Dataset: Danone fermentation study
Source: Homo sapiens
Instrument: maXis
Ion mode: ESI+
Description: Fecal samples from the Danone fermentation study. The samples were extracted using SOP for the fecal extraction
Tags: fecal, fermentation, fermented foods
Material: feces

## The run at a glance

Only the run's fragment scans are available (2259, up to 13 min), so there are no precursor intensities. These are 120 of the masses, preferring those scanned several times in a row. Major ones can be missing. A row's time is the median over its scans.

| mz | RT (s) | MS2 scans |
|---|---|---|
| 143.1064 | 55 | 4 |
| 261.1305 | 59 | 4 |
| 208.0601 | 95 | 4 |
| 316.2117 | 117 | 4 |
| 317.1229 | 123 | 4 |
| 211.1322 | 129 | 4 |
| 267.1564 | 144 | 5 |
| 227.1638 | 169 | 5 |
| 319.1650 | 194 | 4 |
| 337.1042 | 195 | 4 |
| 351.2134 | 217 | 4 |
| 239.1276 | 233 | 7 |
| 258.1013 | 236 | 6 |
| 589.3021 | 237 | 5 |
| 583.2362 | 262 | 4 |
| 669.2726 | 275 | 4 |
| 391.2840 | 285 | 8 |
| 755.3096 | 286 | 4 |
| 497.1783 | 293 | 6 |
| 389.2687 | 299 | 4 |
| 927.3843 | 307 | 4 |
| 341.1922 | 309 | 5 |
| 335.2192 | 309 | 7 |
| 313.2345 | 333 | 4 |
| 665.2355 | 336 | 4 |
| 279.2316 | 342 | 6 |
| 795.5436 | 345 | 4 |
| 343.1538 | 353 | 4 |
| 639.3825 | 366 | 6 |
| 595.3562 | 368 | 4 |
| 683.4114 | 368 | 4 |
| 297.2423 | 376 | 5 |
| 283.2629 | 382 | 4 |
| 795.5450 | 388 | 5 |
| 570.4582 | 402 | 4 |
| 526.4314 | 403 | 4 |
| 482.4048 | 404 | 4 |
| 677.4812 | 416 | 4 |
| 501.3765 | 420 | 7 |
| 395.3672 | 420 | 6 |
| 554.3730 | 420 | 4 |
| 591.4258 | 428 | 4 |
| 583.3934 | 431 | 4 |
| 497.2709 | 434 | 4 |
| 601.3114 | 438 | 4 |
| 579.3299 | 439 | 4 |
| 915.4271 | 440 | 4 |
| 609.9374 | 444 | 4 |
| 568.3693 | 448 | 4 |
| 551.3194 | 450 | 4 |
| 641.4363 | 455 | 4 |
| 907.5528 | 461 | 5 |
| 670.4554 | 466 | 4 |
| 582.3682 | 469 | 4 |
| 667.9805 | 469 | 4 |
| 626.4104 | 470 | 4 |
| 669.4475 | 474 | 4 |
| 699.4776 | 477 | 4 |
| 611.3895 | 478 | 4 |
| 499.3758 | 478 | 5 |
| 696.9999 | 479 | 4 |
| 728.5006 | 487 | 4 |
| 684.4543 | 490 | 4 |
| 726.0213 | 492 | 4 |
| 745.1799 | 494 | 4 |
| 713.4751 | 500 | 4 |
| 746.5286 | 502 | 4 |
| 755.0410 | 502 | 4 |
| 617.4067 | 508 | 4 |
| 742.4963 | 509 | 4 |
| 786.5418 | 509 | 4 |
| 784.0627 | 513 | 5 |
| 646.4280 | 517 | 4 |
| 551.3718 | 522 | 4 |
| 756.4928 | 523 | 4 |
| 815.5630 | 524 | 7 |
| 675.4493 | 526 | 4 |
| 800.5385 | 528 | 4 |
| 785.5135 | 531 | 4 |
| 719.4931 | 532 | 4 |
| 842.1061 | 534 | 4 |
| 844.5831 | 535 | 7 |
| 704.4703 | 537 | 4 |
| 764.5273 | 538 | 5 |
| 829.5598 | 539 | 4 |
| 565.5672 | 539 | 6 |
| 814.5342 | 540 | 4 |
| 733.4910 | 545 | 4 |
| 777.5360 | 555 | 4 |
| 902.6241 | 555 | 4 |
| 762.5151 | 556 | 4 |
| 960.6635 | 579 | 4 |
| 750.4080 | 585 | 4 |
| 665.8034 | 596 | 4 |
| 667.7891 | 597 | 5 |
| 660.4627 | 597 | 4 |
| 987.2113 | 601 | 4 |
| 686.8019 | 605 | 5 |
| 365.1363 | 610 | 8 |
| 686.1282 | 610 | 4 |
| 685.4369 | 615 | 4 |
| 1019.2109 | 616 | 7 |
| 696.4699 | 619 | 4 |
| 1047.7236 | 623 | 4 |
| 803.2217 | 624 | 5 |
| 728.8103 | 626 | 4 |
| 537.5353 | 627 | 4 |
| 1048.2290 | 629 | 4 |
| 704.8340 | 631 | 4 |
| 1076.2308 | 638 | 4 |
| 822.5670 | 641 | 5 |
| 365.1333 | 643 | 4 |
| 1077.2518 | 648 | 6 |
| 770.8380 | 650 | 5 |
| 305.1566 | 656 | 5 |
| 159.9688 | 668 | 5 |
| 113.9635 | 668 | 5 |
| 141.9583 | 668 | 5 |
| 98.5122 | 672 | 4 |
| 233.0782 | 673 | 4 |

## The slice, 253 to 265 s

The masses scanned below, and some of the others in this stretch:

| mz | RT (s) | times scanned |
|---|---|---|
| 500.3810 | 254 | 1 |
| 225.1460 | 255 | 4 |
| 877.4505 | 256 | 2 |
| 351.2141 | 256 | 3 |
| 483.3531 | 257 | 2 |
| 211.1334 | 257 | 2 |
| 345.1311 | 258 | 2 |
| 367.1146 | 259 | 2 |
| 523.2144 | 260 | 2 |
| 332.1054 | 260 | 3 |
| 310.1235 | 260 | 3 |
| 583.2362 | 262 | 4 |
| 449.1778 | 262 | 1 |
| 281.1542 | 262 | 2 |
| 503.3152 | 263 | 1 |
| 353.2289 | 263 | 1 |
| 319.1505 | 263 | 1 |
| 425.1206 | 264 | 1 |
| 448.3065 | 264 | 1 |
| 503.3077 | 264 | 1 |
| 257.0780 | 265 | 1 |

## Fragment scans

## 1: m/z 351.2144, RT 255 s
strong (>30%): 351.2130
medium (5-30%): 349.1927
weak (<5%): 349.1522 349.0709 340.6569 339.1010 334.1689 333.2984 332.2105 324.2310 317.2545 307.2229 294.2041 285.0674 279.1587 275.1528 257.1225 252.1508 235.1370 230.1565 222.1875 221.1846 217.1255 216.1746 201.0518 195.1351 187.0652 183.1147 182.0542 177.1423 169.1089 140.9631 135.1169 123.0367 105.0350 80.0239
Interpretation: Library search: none. No formula scored well. Small ions: 135.1169 C10H15+, 80.0239 C3H2N3+.

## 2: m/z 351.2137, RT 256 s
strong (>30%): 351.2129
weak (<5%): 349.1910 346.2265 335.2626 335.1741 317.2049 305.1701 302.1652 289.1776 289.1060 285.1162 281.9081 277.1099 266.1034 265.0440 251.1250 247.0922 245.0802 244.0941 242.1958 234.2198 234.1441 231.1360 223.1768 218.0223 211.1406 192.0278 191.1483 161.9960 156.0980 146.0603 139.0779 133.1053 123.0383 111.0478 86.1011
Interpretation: Tentative composition C18H32NaO5+. Another ion of the same compound would help confirm this.

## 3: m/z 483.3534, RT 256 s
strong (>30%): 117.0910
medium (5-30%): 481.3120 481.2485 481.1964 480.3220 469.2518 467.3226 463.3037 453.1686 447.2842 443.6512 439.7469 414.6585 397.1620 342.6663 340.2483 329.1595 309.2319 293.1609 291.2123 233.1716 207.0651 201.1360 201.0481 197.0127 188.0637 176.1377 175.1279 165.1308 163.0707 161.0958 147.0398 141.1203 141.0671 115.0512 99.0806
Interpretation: Tentatively PPG (8), CC(O)COC(C)COC(C)COC(C)COC(C)COC(C)COC(C)COC(C)CO (C24H50O9, [M+H]+). Much of the strong signal is not assigned to this ion.

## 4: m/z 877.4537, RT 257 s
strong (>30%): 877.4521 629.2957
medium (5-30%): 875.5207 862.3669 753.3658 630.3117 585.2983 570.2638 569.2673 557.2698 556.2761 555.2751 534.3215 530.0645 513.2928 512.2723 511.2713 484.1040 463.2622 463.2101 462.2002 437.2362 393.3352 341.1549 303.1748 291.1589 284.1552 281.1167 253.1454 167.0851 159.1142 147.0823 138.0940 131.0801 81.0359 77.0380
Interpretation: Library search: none. No formula scored well. Small ions: 77.0380 C6H5+.

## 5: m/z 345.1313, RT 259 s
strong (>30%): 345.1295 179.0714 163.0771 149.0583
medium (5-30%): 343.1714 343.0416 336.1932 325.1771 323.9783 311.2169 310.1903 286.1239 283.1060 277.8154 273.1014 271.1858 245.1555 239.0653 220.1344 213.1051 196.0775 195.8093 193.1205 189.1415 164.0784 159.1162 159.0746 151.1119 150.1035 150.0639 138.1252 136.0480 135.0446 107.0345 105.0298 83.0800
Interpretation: Tentative composition C17H22NaO6+. This scan alone may not settle the call.

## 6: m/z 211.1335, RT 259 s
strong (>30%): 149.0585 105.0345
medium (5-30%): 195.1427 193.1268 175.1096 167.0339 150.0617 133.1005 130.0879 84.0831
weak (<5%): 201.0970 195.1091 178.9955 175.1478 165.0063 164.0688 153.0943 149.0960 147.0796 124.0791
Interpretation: Composition C12H19O3+; not identified further. This scan alone may not settle the call.

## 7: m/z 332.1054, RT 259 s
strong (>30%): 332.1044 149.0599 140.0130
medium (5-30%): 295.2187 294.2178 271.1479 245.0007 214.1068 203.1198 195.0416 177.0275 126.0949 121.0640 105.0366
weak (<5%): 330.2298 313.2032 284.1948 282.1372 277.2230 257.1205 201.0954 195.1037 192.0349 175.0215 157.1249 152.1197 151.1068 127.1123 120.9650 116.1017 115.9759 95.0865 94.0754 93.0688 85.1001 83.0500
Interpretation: C18H19ClNO3+; most likely C18H18ClNO3 as [M+H]+. No structure assigned. This scan alone may not settle the call. (p = 0.73).
Peaks: 83.0500 C5H7O+; 95.0865 C7H11+; 121.0640 C8H9O+; 127.1123 C8H15O+; 149.0599 C9H9O2+ (C9H10ClNO lost); 245.0007 C13H6ClO3+ (C5H13N lost); 332.1044 precursor

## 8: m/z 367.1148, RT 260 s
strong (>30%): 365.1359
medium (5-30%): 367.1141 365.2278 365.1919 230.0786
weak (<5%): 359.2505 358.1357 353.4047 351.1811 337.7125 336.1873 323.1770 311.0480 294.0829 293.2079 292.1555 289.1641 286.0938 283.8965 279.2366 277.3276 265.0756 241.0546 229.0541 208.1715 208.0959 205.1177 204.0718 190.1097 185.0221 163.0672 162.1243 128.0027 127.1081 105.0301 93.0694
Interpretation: Tentative composition C19H20NaO6+. This scan alone may not settle the call. Much of the strong signal is not assigned to this ion.

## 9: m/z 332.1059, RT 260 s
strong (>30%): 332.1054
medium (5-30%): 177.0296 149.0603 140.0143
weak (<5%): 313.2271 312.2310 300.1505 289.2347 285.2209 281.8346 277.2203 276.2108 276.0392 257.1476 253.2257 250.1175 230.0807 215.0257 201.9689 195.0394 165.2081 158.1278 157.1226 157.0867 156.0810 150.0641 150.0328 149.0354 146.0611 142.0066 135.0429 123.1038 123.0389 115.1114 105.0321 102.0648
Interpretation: Tentative composition C18H19ClNO3+. This scan alone may not settle the call.

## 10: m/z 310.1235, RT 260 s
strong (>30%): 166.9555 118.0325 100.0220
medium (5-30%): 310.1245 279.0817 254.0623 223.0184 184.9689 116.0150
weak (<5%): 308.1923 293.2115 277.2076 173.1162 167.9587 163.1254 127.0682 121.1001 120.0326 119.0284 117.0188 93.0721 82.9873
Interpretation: C12H25NO4PS+; most likely C12H24NO4PS as [M+H]+. No structure assigned. (p = 0.81).
Peaks: 100.0220 C4H6NS+; 118.0325 C4H8NOS+ (C8H17O3P lost); 166.9555 C3H4O4PS+ (C9H21N lost); 223.0184 C7H12O4PS+ (C5H13N lost); 254.0623 C8H17NO4PS+ (C4H8 lost); 279.0817 C11H20O4PS+ (CH5N lost); 310.1245 precursor

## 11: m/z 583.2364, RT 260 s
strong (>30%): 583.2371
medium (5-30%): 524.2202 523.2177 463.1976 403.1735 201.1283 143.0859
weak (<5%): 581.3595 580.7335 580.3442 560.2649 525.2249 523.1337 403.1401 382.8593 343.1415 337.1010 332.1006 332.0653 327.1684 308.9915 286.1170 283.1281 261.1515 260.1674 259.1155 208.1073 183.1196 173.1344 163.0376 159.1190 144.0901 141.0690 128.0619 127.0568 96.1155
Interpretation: Composition C26H40NaO13+; not identified further. This scan alone may not settle the call. (p = 0.91).
Peaks: 128.0619 C10H8+•; 141.0690 C11H9+; 143.0859 C11H11+; 163.0376 C7H8NaO3+; 201.1283 C14H17O+; 259.1155 C10H20NaO6+; 286.1170 C15H19NaO4+•; 403.1735 C20H28NaO7+ (C6H12O6 lost); 463.1976 C24H31O9+; 583.2371 precursor

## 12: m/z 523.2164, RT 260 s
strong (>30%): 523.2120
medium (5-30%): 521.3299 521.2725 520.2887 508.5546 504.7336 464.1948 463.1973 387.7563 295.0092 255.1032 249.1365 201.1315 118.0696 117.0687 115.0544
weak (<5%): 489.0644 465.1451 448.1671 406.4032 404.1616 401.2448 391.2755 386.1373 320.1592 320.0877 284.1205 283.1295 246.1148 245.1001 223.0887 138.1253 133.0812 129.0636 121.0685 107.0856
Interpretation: Tentative composition C24H36NaO11+. This scan alone may not settle the call.

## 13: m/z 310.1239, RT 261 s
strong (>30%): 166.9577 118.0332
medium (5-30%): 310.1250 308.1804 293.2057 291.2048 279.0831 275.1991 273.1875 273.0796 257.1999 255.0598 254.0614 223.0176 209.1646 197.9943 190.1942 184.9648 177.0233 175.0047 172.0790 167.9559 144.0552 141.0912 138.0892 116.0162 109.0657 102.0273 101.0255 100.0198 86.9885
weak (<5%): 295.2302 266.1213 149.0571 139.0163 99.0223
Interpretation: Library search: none. No formula scored well. Mass differences fit C4H8 to 254.0614. Small ions: 109.0657 C7H9O+.

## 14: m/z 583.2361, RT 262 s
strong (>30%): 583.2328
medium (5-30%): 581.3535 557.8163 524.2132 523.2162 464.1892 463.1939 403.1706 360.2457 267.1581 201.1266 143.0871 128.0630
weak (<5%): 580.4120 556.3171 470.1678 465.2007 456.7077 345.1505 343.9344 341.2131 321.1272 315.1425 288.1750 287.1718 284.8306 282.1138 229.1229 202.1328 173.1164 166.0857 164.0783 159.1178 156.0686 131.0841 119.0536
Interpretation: Composition C26H40NaO13+; not identified further. This scan alone may not settle the call.

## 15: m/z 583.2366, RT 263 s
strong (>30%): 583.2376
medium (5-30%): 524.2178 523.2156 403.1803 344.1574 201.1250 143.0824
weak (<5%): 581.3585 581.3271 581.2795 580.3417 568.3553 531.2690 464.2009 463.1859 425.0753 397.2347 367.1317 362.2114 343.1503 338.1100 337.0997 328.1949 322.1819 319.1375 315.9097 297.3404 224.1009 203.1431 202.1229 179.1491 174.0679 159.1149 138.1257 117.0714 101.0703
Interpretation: Tentative composition C28H39O13+. This scan alone may not settle the call.

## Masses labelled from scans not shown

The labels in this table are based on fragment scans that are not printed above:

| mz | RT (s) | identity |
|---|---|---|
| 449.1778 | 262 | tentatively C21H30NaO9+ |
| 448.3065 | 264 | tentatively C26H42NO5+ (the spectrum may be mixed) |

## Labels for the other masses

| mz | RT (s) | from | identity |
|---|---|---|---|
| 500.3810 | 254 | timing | probably [M+NH4]+ of the molecule that gives 483.3531 (tentatively PPG (8)), usually a lab contaminant |
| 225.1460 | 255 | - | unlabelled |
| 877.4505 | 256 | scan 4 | unlabelled |
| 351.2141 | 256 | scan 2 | tentatively C18H32NaO5+ |
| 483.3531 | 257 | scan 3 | tentatively PPG (8), C24H50O9 [M+H]+ (the spectrum may be mixed), usually a lab contaminant |
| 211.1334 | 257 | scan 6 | probably C12H19O3+ |
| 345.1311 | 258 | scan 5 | tentatively C17H22NaO6+ |
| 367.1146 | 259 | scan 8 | tentatively C19H20NaO6+ (the spectrum may be mixed) |
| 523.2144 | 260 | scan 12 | tentatively C24H36NaO11+ |
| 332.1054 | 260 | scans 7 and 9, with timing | probably C18H18ClNO3 [M+H]+, though it may just be [M+Na]+ of the molecule that gives 310.1235 (C12H24NO4PS) |
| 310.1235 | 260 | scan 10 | probably C12H24NO4PS [M+H]+ |
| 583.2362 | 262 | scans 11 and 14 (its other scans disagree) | probably C26H40NaO13+ |
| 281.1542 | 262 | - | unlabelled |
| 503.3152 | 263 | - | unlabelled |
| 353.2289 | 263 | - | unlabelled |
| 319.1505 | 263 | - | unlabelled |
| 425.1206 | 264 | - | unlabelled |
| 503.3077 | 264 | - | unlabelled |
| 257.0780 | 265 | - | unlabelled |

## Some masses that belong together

- At 257 s, 2 masses probably come from one molecule, tentatively PPG (8) (C24H50O9), usually a lab contaminant: 483.3531 [M+H]+ and 500.3810 [M+NH4]+.